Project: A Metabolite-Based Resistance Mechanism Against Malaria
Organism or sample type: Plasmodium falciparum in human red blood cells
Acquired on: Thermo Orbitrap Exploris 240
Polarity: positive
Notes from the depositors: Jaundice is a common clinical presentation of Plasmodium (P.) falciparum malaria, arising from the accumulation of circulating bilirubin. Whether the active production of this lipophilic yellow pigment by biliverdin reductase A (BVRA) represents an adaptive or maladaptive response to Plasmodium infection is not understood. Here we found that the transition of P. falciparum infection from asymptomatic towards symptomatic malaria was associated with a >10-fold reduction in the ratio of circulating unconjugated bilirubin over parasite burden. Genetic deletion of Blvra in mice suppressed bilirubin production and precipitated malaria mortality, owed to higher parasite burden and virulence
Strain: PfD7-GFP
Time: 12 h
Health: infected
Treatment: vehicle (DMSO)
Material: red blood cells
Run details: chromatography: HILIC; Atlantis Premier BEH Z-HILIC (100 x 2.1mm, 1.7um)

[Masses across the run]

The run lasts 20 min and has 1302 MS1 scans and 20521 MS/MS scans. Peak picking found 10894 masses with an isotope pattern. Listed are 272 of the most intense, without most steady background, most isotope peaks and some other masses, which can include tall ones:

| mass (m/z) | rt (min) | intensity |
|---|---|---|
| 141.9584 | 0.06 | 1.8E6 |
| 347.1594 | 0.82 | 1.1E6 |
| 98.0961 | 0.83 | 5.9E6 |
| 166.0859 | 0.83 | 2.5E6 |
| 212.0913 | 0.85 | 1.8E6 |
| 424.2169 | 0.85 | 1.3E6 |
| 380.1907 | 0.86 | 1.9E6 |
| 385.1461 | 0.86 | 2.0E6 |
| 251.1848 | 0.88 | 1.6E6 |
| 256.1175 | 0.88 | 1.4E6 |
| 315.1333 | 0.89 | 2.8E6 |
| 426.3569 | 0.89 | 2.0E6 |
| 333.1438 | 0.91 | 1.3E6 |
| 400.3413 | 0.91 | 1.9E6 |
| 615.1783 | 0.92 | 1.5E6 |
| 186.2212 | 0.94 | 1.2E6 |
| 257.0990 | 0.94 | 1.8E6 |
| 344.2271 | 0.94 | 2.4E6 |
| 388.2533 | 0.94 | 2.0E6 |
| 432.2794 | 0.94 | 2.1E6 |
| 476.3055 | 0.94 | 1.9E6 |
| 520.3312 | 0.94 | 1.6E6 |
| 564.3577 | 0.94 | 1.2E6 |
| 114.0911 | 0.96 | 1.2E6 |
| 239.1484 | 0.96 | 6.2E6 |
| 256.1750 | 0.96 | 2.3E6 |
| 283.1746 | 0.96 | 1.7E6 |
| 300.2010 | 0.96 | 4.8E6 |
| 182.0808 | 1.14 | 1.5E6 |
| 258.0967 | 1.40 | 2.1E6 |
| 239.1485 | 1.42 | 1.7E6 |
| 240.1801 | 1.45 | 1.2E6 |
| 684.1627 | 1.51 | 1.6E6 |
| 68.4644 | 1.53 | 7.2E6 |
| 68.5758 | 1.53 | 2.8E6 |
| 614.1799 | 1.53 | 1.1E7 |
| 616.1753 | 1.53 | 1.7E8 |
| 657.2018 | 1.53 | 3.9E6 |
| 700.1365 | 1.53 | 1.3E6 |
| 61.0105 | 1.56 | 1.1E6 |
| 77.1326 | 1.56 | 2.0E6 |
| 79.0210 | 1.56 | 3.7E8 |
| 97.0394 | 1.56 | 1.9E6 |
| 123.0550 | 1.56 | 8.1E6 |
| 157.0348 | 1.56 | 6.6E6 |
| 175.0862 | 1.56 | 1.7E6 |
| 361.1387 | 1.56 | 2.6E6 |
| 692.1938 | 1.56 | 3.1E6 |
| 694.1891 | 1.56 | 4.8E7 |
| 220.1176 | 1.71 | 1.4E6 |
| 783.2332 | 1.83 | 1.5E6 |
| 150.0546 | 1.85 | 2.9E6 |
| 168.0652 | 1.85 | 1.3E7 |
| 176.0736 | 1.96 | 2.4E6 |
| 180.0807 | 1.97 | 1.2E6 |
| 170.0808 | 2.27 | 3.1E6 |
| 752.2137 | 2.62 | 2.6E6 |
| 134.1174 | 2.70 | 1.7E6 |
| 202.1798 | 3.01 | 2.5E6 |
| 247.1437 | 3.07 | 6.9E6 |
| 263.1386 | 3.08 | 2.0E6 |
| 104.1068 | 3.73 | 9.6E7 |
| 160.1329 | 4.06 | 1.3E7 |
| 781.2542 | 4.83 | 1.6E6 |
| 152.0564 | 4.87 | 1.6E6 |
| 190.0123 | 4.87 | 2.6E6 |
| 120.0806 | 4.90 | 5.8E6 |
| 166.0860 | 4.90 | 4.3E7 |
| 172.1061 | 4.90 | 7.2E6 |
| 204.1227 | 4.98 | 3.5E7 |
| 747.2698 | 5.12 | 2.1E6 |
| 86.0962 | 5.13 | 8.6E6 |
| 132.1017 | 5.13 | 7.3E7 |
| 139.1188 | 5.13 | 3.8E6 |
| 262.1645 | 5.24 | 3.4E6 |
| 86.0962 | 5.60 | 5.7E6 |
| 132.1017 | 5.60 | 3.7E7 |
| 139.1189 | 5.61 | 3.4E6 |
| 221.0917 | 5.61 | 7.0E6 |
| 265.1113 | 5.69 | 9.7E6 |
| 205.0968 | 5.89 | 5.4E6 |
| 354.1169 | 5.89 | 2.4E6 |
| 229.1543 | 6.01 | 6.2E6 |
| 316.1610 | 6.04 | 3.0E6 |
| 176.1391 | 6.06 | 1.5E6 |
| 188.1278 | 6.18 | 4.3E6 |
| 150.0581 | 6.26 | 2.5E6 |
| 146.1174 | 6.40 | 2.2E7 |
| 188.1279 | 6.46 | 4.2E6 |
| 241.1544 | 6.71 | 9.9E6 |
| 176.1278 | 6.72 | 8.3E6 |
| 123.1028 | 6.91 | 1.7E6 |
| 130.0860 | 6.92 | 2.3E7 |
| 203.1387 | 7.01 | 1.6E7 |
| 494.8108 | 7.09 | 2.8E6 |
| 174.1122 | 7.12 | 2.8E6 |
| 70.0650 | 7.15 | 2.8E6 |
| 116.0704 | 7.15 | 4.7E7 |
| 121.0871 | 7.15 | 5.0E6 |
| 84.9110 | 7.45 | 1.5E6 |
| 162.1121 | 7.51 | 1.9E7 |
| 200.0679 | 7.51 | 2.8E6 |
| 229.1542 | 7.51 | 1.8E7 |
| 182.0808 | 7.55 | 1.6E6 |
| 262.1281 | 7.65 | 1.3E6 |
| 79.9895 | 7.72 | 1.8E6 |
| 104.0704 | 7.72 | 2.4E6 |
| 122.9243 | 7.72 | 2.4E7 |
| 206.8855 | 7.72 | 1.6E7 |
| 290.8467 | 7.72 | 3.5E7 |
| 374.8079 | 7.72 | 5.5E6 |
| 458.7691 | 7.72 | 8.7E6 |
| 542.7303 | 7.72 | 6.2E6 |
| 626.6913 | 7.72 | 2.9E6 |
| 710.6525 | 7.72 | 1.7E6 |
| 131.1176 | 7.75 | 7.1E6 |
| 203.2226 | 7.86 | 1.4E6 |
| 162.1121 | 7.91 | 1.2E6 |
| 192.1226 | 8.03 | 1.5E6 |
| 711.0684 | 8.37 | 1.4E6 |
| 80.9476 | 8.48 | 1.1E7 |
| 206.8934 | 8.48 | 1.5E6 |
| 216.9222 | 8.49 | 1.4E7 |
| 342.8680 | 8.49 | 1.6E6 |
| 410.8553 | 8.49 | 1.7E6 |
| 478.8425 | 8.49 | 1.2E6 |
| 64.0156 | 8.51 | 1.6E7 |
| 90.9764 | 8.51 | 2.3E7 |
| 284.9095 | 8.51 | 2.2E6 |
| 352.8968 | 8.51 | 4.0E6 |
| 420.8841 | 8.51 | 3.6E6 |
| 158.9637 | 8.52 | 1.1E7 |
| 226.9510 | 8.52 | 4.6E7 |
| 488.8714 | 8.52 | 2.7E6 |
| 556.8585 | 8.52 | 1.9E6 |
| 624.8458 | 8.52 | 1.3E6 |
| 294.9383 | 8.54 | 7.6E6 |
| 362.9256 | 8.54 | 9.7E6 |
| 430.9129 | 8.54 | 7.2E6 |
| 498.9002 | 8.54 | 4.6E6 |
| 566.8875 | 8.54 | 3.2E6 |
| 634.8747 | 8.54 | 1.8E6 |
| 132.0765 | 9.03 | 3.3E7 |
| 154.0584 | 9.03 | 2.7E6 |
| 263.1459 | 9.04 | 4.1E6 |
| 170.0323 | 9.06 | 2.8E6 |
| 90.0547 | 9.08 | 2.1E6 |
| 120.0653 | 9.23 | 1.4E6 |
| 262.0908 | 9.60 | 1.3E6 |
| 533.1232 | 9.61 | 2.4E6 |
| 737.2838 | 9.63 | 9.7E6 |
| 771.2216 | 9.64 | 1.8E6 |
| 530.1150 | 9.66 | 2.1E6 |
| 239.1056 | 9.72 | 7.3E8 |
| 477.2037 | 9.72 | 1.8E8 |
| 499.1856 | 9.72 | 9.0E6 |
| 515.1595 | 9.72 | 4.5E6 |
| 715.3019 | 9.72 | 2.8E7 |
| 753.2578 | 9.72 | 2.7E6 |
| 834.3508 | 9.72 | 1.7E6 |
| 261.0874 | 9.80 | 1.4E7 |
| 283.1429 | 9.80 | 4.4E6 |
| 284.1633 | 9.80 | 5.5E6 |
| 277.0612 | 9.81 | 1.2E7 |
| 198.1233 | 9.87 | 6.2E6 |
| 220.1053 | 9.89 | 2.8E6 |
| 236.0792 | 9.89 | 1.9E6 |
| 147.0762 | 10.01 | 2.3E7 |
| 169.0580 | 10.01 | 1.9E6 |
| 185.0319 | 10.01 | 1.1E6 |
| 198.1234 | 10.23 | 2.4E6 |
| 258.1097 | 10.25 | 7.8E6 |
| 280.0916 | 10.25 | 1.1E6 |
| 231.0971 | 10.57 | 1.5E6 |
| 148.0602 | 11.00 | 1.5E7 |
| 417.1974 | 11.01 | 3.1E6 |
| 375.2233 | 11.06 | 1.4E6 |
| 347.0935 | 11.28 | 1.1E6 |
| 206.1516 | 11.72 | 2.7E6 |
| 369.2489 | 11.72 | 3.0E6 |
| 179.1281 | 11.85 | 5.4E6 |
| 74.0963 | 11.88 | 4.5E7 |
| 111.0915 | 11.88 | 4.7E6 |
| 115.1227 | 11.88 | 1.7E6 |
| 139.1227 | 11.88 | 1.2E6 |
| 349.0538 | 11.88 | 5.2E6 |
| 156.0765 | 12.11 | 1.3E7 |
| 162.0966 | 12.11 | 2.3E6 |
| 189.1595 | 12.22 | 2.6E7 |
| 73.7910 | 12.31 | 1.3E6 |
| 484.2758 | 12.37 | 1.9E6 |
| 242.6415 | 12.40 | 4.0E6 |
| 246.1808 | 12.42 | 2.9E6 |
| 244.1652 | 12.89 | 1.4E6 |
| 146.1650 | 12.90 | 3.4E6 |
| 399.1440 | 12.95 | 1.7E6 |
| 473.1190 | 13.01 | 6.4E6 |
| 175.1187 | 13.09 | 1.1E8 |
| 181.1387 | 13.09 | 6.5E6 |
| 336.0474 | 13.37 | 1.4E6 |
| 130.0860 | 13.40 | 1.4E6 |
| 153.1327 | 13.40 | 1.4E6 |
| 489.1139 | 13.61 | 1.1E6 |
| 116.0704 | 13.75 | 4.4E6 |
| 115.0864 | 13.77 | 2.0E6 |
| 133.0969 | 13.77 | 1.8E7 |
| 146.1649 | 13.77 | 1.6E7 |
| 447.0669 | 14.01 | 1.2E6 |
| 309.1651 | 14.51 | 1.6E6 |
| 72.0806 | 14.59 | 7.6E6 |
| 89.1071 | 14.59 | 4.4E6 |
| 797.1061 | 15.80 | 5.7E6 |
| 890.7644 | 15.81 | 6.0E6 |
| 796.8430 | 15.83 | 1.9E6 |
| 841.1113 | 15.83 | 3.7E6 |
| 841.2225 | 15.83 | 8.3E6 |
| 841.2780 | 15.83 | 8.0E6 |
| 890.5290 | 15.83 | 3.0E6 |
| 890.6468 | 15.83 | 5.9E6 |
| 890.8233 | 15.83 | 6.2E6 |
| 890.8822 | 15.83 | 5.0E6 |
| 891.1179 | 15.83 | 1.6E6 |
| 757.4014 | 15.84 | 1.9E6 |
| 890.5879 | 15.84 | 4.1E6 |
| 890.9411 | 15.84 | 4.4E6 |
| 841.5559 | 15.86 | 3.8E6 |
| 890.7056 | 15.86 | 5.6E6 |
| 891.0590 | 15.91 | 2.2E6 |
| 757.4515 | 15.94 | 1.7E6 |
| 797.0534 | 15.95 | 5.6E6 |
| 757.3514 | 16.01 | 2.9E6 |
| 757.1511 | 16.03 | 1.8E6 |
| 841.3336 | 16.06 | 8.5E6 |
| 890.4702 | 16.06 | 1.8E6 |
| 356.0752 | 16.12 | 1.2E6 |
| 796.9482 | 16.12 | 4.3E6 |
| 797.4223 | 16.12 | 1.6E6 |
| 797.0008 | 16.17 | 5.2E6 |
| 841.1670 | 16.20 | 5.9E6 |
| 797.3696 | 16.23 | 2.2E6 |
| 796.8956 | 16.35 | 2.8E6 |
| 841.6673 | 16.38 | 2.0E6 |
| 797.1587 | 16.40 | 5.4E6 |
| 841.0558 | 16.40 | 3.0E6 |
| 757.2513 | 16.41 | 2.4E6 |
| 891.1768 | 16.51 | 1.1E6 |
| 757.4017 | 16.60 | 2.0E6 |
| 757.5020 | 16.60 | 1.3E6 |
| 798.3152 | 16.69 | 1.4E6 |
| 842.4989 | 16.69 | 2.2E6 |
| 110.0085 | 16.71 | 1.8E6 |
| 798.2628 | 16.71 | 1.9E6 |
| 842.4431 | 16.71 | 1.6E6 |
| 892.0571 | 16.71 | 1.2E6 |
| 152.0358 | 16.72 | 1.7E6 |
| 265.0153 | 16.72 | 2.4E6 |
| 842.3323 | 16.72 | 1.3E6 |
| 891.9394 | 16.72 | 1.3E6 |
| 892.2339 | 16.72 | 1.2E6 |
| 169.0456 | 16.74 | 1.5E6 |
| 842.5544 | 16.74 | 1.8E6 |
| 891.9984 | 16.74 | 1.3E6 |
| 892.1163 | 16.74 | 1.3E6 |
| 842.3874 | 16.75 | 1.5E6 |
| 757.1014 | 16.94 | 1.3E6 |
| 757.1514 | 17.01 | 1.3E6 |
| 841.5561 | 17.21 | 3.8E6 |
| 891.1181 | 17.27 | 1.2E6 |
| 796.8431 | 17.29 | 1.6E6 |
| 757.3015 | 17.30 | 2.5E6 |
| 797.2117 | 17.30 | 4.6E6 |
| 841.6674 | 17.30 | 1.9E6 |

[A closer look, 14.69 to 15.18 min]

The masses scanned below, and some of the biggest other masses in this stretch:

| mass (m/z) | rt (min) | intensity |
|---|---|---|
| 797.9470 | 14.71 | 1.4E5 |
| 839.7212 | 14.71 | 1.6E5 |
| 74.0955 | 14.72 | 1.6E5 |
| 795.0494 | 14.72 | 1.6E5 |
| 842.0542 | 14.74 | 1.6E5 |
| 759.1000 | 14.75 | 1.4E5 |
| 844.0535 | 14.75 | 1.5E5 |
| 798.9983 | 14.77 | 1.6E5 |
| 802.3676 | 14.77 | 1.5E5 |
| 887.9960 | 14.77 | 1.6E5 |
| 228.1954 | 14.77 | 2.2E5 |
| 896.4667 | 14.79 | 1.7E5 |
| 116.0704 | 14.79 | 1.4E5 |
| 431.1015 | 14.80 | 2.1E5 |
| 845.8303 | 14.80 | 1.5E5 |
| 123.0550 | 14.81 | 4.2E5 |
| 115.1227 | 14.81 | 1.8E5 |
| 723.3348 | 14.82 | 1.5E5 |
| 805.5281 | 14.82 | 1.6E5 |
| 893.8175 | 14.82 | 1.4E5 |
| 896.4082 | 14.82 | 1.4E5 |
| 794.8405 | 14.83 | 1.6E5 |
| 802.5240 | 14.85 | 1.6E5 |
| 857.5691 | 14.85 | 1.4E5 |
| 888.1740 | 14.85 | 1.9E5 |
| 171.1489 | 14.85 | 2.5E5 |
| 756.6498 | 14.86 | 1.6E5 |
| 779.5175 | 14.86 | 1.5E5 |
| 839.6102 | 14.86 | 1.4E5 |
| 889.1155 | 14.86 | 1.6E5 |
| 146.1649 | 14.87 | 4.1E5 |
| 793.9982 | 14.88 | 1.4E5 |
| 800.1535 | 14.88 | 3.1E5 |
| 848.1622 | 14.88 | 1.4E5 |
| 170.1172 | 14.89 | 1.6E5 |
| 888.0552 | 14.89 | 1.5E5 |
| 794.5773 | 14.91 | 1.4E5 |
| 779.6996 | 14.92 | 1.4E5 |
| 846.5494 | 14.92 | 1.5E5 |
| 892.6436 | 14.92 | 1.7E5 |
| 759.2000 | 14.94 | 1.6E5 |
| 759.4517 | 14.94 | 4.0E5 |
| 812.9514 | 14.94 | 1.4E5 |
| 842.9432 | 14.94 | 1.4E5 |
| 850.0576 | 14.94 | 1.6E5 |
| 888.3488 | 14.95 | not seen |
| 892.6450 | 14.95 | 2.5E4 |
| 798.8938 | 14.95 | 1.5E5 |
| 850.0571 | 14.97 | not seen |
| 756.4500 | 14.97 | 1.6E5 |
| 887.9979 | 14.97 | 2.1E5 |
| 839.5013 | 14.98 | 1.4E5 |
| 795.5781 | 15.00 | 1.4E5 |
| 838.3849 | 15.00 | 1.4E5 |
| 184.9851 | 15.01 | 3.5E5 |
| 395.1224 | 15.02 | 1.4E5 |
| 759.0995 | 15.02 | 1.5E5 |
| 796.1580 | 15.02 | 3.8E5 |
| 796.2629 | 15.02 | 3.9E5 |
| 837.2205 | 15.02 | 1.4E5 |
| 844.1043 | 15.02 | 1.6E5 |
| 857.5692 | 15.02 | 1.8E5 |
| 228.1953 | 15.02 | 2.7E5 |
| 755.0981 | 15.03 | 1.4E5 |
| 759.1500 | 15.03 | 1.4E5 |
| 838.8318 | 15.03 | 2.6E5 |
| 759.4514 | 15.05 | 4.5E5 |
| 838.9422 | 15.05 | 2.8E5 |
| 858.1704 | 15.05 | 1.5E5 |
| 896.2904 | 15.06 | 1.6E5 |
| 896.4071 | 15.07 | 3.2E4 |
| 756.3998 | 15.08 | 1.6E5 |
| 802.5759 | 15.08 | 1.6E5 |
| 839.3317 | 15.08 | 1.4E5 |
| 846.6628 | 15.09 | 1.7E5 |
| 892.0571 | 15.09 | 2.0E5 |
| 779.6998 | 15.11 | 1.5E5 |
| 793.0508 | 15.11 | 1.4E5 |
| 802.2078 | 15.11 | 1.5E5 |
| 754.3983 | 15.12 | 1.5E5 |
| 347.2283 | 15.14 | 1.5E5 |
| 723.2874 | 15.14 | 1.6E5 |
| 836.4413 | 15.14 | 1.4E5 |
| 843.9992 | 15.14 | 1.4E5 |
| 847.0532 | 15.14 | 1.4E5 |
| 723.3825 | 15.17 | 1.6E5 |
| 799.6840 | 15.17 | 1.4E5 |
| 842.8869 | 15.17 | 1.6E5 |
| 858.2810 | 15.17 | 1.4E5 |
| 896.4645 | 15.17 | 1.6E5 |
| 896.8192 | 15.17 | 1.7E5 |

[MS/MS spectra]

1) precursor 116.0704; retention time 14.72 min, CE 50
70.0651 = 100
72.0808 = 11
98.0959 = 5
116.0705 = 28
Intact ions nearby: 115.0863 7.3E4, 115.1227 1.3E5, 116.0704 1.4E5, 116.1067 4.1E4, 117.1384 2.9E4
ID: Proline, O=C(O)C1CCCN1; C5H9NO2, [M+H]+. No standard was run. Likely class: Carboxylic acids and derivatives.
Fragment ions:
70.0651 C4H8N+ pyrrolinium (proline/pyrrolidine immonium)
72.0808 C4H10N+ (CO2 lost)
116.0705 C5H10NO2+ precursor
Candidates for C5H9NO2 [M+H]+, with the chance of each:
Proline, O=C(O)C1CCCN1 0.96
none of these 0.04

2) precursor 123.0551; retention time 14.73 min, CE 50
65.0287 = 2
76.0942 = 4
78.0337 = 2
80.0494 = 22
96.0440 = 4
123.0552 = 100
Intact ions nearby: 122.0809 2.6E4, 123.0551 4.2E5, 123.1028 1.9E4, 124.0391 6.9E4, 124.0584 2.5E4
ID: Ion C6H7N2O+, likely [M+H]+ of C6H6N2O; structure open.
Fragment ions:
78.0337 C5H4N+ (CH3NO lost)
80.0494 C5H6N+ (HNCO lost)
96.0440 C5H6NO+ (HCN lost)
123.0552 C6H7N2O+ precursor
Candidates for C6H6N2O [M+H]+, with the chance of each:
Nicotinamide, NC(=O)c1cccnc1 0.48
Isonicotinamide, NC(=O)c1ccncc1 0.12
none of these 0.40

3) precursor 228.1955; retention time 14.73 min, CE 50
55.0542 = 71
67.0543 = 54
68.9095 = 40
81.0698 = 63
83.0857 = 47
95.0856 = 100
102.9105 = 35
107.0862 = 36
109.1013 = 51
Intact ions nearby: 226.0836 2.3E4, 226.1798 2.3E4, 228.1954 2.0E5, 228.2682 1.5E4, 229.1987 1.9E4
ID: The ion is C13H26NO2+.
Fragment ions:
55.0542 C4H7+
67.0543 C5H7+
81.0698 C6H9+
83.0857 C6H11+
95.0856 C7H11+
107.0862 C8H11+
109.1013 C8H13+

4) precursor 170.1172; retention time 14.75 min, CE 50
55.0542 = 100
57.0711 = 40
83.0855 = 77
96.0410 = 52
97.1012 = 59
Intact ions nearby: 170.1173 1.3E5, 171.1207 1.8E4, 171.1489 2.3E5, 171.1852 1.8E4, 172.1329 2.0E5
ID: The ion is C9H16NO2+.
Fragment ions:
55.0542 C4H7+
83.0855 C6H11+ (C3H5NO2 lost)
97.1012 C7H13+ (C2H3NO2 lost)

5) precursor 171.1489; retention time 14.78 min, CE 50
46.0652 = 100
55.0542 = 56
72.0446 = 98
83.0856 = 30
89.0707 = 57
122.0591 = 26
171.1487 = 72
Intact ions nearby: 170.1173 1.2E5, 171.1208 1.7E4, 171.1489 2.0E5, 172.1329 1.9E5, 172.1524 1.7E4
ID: 3-Cyclohexyl-1,1-dimethylurea, CN(C)C(=O)NC1CCCCC1; C9H18N2O, [M+H]+. No standard was run. Likely class: Organic carbonic acids and derivatives.
Fragment ions:
46.0652 C2H8N+
55.0542 C4H7+
72.0446 C3H6NO+ (C6H13N lost)
83.0856 C6H11+ (C3H8N2O lost)
89.0707 C3H9N2O+ (C6H10 lost)
171.1487 C9H19N2O+ precursor
Candidates for C9H18N2O [M+H]+, with the chance of each:
3-Cyclohexyl-1,1-dimethylurea, CN(C)C(=O)NC1CCCCC1 0.92
none of these 0.08

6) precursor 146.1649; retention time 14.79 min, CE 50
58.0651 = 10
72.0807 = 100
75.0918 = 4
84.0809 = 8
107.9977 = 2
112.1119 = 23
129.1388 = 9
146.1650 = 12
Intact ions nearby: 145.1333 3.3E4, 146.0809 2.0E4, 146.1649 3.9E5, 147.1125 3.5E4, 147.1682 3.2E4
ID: [M+H]+, C7H19N3, NCCCCNCCCN, spermidine [level 2]. Class: Organic nitrogen compounds > Organonitrogen compounds.
Fragment ions:
58.0651 C3H8N+ (C4H12N2 lost)
72.0807 C4H10N+ (C3H10N2 lost)
75.0918 C3H11N2+ (C4H9N lost)
129.1388 C7H17N2+ (NH3 lost)
146.1650 C7H20N3+ precursor

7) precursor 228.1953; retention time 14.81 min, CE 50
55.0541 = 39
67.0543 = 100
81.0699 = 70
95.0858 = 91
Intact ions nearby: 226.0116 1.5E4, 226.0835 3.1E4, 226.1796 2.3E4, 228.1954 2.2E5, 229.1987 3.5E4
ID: The ion is C13H26NO2+.
Fragment ions:
55.0541 C4H7+
67.0543 C5H7+
81.0699 C6H9+
95.0858 C7H11+

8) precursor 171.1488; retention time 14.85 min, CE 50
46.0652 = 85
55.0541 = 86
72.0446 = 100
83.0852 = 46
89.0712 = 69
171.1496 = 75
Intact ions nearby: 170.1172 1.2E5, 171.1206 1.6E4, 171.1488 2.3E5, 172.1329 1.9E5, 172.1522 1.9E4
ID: 3-Cyclohexyl-1,1-dimethylurea, CN(C)C(=O)NC1CCCCC1; C9H18N2O, [M+H]+. No standard was run. Likely class: Organic carbonic acids and derivatives.
Fragment ions:
46.0652 C2H8N+
55.0541 C4H7+
72.0446 C3H6NO+ (C6H13N lost)
83.0852 C6H11+ (C3H8N2O lost)
89.0712 C3H9N2O+ (C6H10 lost)
171.1496 C9H19N2O+ precursor
Candidates for C9H18N2O [M+H]+, with the chance of each:
3-Cyclohexyl-1,1-dimethylurea, CN(C)C(=O)NC1CCCCC1 0.92
none of these 0.08

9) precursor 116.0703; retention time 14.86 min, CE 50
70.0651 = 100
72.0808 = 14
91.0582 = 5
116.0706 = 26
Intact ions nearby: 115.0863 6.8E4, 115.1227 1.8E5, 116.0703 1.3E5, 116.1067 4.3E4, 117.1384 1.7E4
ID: Ion C5H10NO2+, likely [M+H]+ of C5H9NO2; structure open. Likely class: Carboxylic acids and derivatives.
Fragment ions:
70.0651 C4H8N+ (CH2O2 lost)
72.0808 C4H10N+ (CO2 lost)
116.0706 C5H10NO2+ precursor
Candidates for C5H9NO2 [M+H]+, with the chance of each:
Proline, O=C(O)C1CCCN1 0.36
none of these 0.64

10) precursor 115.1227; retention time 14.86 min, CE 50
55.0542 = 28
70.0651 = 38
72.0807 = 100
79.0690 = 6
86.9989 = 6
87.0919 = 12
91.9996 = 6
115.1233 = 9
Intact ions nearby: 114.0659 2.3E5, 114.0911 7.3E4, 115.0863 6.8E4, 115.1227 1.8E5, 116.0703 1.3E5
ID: Ion C6H15N2+, likely [M+H]+ of C6H14N2; structure open.
Fragment ions:
55.0542 C4H7+ (C2H8N2 lost)
70.0651 C4H8N+ (C2H7N lost)
72.0807 C4H10N+ (C2H5N lost)
87.0919 C4H11N2+ (C2H4 lost)
115.1233 C6H15N2+ precursor
Candidates for C6H14N2 [M+H]+, with the chance of each:
2,4,5-trimethylimidazolidine, CC1NC(C)C(C)N1 0.05
2-methyl-1,3-diazepane, CC1NCCCCN1 0.04
N'-ethenylbutane-1,4-diamine, C=CNCCCCN 0.04
2-(aziridin-1-yl)-2-methylpropan-1-amine, CC(C)(CN)N1CC1 0.03
none of these 0.84

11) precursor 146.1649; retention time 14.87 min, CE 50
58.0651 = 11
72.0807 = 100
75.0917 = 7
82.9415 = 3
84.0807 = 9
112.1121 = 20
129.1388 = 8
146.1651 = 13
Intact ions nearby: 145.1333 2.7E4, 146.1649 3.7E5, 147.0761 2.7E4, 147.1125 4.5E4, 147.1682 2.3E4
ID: spermidine, C7H19N3, [M+H]+, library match (level 2). SMILES NCCCCNCCCN. (Organic nitrogen compounds / Organonitrogen compounds).
Fragment ions:
58.0651 C3H8N+ (C4H12N2 lost)
72.0807 C4H10N+ (C3H10N2 lost)
75.0917 C3H11N2+ (C4H9N lost)
129.1388 C7H17N2+ (NH3 lost)
146.1651 C7H20N3+ precursor

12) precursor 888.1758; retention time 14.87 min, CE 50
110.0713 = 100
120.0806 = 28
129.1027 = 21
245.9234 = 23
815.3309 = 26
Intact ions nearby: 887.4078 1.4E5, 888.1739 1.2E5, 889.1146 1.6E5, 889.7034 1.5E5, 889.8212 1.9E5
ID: Small ions: 120.0806 C8H10N+, 110.0713 C5H8N3+. Commonly read as 120.0806 (phenylalanine immonium), 110.0713 (histidine immonium), though other structures fit. The spectrum may be mixed.

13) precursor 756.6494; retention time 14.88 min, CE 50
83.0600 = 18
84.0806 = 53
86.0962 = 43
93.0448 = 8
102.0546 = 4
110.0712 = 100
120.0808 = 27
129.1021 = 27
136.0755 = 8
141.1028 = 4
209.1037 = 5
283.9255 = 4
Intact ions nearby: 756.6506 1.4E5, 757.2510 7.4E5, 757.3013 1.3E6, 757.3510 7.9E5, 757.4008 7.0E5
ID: Small ions: 136.0755 C8H10NO+, 129.1021 C6H13N2O+, 120.0808 C8H10N+, 110.0712 C5H8N3+, 93.0448 C5H5N2+, 86.0962 C5H12N+, 84.0806 C5H10N+, 83.0600 C4H7N2+. Commonly read as 120.0808 (phenylalanine immonium), 110.0712 (histidine immonium), 86.0962 (leucine or isoleucine immonium), though other structures fit. The spectrum may be mixed.

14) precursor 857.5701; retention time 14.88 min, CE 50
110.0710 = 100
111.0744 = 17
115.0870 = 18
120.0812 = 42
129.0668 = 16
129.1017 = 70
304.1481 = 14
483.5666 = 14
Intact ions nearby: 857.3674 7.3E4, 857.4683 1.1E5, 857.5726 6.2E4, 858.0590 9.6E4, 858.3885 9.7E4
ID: Small ions: 129.1017 C6H13N2O+, 120.0812 C8H10N+, 110.0710 C5H8N3+. Commonly read as 120.0812 (phenylalanine immonium), 110.0710 (histidine immonium), though other structures fit. The spectrum may be mixed.

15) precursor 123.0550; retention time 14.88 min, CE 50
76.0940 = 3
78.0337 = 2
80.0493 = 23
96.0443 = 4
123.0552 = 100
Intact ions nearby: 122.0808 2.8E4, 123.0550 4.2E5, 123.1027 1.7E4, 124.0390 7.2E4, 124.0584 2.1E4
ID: [M+H]+ of C6H6N2O, probably Nicotinamide, NC(=O)c1cccnc1. Likely class: Pyridines and derivatives.
Fragment ions:
78.0337 C5H4N+ (CH3NO lost)
80.0493 C5H6N+ (HNCO lost)
96.0443 C5H6NO+ (HCN lost)
123.0552 C6H7N2O+ precursor
Candidates for C6H6N2O [M+H]+, with the chance of each:
Nicotinamide, NC(=O)c1cccnc1 0.70
none of these 0.30

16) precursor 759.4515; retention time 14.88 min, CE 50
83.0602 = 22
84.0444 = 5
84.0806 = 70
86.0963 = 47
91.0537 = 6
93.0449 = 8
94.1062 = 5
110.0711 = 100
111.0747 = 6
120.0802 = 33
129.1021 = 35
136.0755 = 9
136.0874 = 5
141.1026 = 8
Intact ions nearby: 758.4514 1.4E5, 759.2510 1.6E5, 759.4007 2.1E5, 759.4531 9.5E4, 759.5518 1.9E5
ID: Small ions: 141.1026 C7H13N2O+, 136.0755 C8H10NO+, 129.1021 C6H13N2O+, 120.0802 C8H10N+, 110.0711 C5H8N3+, 93.0449 C5H5N2+, 91.0537 C7H7+, 86.0963 C5H12N+, 84.0806 C5H10N+, 84.0444 C4H6NO+, 83.0602 C4H7N2+. Commonly read as 120.0802 (phenylalanine immonium), 110.0711 (histidine immonium), 86.0963 (leucine or isoleucine immonium), though other structures fit. The spectrum may be mixed.

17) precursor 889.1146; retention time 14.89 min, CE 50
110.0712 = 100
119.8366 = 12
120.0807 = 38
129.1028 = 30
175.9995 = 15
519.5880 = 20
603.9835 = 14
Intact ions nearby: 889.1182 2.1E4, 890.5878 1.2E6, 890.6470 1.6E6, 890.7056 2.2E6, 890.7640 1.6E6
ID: Small ions: 120.0807 C8H10N+, 110.0712 C5H8N3+. Commonly read as 120.0807 (phenylalanine immonium), 110.0712 (histidine immonium), though other structures fit. The spectrum may be mixed.

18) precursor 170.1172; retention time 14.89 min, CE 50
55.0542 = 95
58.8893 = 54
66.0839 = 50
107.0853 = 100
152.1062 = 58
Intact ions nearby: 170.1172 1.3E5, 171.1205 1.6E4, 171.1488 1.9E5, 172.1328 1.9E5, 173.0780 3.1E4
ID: The ion is C9H16NO2+.
Fragment ions:
55.0542 C4H7+
107.0853 C8H11+ (CH5NO2 lost)
152.1062 C9H14NO+ (H2O lost)
Candidates, with the chance of each:
8-amino-7-oxononanoic acid, CC(N)C(=O)CCCCCC(=O)O as [M+H-H2O]+ 0.15
CC1(C)C(=O)NC2(O)CCCC21 as [M+H]+ 0.04
none of these 0.81

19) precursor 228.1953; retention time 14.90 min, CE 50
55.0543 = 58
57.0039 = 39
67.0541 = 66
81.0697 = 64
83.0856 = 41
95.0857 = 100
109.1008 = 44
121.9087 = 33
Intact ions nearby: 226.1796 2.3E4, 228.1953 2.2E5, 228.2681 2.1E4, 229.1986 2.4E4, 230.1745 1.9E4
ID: The ion is C13H26NO2+.
Fragment ions:
55.0543 C4H7+
67.0541 C5H7+
81.0697 C6H9+
83.0856 C6H11+
95.0857 C7H11+
109.1008 C8H13+

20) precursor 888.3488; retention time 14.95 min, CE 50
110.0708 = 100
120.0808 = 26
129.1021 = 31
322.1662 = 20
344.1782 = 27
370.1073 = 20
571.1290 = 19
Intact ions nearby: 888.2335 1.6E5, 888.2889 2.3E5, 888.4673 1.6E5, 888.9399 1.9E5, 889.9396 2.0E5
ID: Small ions: 129.1021 C6H13N2O+, 120.0808 C8H10N+, 110.0708 C5H8N3+. Commonly read as 120.0808 (phenylalanine immonium), 110.0708 (histidine immonium), though other structures fit. The spectrum may be mixed.

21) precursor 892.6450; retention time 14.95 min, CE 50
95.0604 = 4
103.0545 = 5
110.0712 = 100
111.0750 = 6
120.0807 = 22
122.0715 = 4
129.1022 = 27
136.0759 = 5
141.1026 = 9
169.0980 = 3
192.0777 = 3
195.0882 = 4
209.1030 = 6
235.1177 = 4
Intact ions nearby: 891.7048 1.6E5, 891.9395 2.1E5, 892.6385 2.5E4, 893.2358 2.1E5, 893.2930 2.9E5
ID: Small ions: 141.1026 C7H13N2O+, 136.0759 C8H10NO+, 129.1022 C6H13N2O+, 120.0807 C8H10N+, 110.0712 C5H8N3+. Commonly read as 120.0807 (phenylalanine immonium), 110.0712 (histidine immonium), though other structures fit. The spectrum may be mixed.

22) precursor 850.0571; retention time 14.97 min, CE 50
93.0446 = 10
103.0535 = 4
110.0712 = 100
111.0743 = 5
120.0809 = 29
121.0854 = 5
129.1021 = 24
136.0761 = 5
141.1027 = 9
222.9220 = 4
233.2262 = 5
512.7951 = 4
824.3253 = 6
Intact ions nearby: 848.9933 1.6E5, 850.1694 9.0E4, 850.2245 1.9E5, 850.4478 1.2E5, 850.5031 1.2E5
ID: Small ions: 129.1021 C6H13N2O+, 120.0809 C8H10N+, 110.0712 C5H8N3+, 93.0446 C5H5N2+. Commonly read as 120.0809 (phenylalanine immonium), 110.0712 (histidine immonium), though other structures fit.

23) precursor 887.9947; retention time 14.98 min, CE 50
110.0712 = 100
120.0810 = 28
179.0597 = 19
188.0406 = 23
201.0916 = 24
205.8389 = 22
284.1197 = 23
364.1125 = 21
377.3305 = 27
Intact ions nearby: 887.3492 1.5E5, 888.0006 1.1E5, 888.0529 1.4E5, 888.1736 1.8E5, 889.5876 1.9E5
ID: Small ions: 120.0810 C8H10N+, 110.0712 C5H8N3+. Commonly read as 120.0810 (phenylalanine immonium), 110.0712 (histidine immonium), though other structures fit. The spectrum may be mixed.

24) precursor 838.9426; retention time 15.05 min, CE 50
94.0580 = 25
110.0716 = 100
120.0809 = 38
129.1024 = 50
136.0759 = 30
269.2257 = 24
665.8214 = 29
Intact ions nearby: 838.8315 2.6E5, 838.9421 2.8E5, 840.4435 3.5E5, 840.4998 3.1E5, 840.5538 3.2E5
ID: Small ions: 136.0759 C8H10NO+, 129.1024 C6H13N2O+, 120.0809 C8H10N+, 110.0716 C5H8N3+. Commonly read as 136.0759 (tyrosine immonium), 120.0809 (phenylalanine immonium), 110.0716 (histidine immonium), though other structures fit. The spectrum may be mixed.

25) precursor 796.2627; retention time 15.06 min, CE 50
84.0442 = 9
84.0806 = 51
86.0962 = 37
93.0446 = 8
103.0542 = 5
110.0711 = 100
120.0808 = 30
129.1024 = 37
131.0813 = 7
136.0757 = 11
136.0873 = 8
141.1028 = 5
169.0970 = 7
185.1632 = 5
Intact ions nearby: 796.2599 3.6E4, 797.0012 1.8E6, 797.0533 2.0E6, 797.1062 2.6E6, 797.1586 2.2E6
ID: Small ions: 169.0970 C8H13N2O2+, 136.0873 C7H10N3+, 136.0757 C8H10NO+, 131.0813 C5H11N2O2+, 129.1024 C6H13N2O+, 120.0808 C8H10N+, 110.0711 C5H8N3+, 103.0542 C8H7+, 93.0446 C5H5N2+, 86.0962 C5H12N+, 84.0806 C5H10N+, 84.0442 C4H6NO+. Commonly read as 120.0808 (phenylalanine immonium), 110.0711 (histidine immonium), 86.0962 (leucine or isoleucine immonium), though other structures fit. The spectrum may be mixed.

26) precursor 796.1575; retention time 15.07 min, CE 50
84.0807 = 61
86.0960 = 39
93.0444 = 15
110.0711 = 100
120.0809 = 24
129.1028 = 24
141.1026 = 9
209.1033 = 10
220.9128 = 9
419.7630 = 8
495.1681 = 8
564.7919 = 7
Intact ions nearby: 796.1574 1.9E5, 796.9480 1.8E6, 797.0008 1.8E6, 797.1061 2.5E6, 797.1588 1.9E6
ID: Small ions: 120.0809 C8H10N+, 110.0711 C5H8N3+, 93.0444 C5H5N2+, 86.0960 C5H12N+, 84.0807 C5H10N+. Commonly read as 120.0809 (phenylalanine immonium), 110.0711 (histidine immonium), 86.0960 (leucine or isoleucine immonium), though other structures fit. The spectrum may be mixed.

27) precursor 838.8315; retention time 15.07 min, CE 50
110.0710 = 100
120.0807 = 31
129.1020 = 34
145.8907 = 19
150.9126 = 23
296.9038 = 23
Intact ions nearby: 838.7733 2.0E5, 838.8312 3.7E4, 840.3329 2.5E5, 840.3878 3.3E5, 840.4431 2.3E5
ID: Small ions: 129.1020 C6H13N2O+, 120.0807 C8H10N+, 110.0710 C5H8N3+. Commonly read as 120.0807 (phenylalanine immonium), 110.0710 (histidine immonium), though other structures fit. The spectrum may be mixed.

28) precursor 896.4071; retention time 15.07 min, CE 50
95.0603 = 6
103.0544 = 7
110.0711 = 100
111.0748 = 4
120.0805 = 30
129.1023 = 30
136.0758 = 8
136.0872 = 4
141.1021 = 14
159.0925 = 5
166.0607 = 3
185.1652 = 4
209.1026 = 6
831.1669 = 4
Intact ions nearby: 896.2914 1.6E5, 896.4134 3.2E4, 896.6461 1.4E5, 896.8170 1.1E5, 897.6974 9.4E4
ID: Small ions: 141.1021 C7H13N2O+, 136.0758 C8H10NO+, 129.1023 C6H13N2O+, 120.0805 C8H10N+, 110.0711 C5H8N3+, 103.0544 C8H7+, 95.0603 C5H7N2+. Commonly read as 120.0805 (phenylalanine immonium), 110.0711 (histidine immonium), though other structures fit. The spectrum may be mixed.

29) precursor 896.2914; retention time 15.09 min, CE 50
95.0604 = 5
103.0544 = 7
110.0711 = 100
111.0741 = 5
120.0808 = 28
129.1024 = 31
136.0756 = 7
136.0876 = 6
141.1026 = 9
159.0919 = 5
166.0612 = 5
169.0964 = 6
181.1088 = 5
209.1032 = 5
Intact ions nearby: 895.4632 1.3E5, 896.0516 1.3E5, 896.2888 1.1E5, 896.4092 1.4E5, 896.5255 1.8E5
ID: Small ions: 136.0756 C8H10NO+, 129.1024 C6H13N2O+, 120.0808 C8H10N+, 110.0711 C5H8N3+, 103.0544 C8H7+, 95.0604 C5H7N2+. Commonly read as 120.0808 (phenylalanine immonium), 110.0711 (histidine immonium), though other structures fit. The spectrum may be mixed.

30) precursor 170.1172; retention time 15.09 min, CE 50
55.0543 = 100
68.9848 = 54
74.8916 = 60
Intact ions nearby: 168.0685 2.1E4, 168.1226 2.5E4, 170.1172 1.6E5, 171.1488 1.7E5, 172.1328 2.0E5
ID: The ion is C9H16NO2+.

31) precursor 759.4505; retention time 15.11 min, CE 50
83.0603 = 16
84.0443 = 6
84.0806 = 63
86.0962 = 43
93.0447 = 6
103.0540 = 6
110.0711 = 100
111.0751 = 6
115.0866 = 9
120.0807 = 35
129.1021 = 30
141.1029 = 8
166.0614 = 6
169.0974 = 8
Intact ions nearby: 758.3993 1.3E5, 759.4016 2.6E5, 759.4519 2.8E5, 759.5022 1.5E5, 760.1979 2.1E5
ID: Formula candidates: C33H68N4O13P+ 0.14. Small ions: 169.0974 C8H13N2O2+, 129.1021 C6H13N2O+, 120.0807 C8H10N+, 115.0866 C5H11N2O+, 110.0711 C5H8N3+, 103.0540 C8H7+, 93.0447 C5H5N2+, 86.0962 C5H12N+, 84.0806 C5H10N+, 84.0443 C4H6NO+, 83.0603 C4H7N2+. Commonly read as 120.0807 (phenylalanine immonium), 110.0711 (histidine immonium), 86.0962 (leucine or isoleucine immonium), though other structures fit. The spectrum may be mixed.

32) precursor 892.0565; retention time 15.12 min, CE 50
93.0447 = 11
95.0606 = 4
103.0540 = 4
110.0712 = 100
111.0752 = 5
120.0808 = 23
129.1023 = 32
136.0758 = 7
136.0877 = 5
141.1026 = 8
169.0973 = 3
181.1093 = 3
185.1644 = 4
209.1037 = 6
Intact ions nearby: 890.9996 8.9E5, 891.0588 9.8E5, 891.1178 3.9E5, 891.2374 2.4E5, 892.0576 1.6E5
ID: Small ions: 136.0758 C8H10NO+, 129.1023 C6H13N2O+, 120.0808 C8H10N+, 110.0712 C5H8N3+, 93.0447 C5H5N2+. Commonly read as 120.0808 (phenylalanine immonium), 110.0712 (histidine immonium), though other structures fit. The spectrum may be mixed.

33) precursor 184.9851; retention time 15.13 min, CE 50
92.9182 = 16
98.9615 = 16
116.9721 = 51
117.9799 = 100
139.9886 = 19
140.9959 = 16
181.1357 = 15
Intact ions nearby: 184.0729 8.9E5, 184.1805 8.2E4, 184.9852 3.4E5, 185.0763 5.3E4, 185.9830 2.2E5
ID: Likely inorganic or metal-containing ion.

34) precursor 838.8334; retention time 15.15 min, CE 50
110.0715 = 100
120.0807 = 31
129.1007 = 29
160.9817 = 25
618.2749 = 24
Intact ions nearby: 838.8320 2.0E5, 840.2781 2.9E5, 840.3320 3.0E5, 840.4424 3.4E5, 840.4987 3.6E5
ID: Small ions: 120.0807 C8H10N+, 110.0715 C5H8N3+. Commonly read as 120.0807 (phenylalanine immonium), 110.0715 (histidine immonium), though other structures fit. The spectrum may be mixed.

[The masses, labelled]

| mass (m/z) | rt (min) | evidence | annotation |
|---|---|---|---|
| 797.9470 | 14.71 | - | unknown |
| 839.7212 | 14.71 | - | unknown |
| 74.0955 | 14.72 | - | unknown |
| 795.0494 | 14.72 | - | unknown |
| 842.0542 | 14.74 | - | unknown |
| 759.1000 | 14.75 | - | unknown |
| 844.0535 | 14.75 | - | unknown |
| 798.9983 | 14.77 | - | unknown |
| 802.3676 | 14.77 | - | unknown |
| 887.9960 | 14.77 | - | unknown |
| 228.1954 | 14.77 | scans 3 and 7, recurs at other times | C13H26NO2+ (perhaps background, or a peak's tail) |
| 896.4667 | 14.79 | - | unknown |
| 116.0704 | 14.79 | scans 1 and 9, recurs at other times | Proline, C5H9NO2 [M+H]+ (perhaps background, or a peak's tail) |
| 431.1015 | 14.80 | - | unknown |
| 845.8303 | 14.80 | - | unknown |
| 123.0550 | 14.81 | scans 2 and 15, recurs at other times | likely Nicotinamide, C6H6N2O [M+H]+ (perhaps background, or a peak's tail) |
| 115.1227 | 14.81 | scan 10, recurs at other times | probably C6H14N2 [M+H]+ (perhaps background, or a peak's tail) |
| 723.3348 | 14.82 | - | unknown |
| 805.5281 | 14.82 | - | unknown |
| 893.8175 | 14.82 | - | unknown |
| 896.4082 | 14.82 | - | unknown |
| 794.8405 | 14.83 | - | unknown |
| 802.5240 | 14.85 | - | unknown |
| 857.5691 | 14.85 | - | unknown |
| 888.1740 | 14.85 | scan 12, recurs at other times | unknown (perhaps background, or a peak's tail) |
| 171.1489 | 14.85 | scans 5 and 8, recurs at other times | 3-Cyclohexyl-1,1-dimethylurea, C9H18N2O [M+H]+ (perhaps background, or a peak's tail) |
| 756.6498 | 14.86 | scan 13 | unknown |
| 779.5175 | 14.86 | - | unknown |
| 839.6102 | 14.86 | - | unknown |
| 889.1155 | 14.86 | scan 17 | unknown |
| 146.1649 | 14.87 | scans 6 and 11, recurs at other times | putatively spermidine, C7H19N3 [M+H]+ (perhaps background, or a peak's tail) |
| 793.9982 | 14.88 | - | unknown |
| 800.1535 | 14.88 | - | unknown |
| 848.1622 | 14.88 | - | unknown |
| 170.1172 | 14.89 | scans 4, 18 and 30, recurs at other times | C9H16NO2+ (perhaps background, or a peak's tail) |
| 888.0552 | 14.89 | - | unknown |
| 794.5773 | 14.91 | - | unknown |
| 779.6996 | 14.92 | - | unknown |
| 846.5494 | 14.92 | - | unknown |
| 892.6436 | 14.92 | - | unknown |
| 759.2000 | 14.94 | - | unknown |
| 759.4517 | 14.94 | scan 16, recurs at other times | unknown (perhaps background, or a peak's tail) |
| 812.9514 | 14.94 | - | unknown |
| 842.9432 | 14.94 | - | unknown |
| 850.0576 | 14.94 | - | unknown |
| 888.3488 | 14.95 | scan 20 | unknown |
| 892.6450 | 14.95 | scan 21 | unknown |
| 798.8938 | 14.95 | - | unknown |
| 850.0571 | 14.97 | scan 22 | unknown |
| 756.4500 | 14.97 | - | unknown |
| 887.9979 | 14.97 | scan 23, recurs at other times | unknown (perhaps background, or a peak's tail) |
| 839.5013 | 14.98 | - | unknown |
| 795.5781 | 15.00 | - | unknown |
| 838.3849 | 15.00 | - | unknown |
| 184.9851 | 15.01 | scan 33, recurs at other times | probably an inorganic or metal-containing ion (perhaps background, or a peak's tail) |
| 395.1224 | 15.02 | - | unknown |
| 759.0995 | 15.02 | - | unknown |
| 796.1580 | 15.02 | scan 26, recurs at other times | unknown (perhaps background, or a peak's tail) |
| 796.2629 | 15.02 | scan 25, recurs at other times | unknown (perhaps background, or a peak's tail) |
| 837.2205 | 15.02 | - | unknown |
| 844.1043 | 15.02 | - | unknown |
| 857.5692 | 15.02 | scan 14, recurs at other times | unknown (perhaps background, or a peak's tail) |
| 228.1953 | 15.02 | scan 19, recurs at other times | C13H26NO2+ (perhaps background, or a peak's tail) |
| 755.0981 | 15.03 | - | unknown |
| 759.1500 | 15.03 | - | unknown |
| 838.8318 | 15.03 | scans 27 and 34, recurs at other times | unknown (perhaps background, or a peak's tail) |
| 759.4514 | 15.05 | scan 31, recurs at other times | unknown (perhaps background, or a peak's tail) |
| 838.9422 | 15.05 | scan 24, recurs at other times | unknown (perhaps background, or a peak's tail) |
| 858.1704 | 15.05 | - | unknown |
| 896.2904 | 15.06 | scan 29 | unknown |
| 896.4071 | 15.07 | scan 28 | unknown |
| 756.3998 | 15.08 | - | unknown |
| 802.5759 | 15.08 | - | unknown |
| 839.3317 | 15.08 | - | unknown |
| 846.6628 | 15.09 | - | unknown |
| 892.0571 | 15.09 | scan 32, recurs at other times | unknown (perhaps background, or a peak's tail) |
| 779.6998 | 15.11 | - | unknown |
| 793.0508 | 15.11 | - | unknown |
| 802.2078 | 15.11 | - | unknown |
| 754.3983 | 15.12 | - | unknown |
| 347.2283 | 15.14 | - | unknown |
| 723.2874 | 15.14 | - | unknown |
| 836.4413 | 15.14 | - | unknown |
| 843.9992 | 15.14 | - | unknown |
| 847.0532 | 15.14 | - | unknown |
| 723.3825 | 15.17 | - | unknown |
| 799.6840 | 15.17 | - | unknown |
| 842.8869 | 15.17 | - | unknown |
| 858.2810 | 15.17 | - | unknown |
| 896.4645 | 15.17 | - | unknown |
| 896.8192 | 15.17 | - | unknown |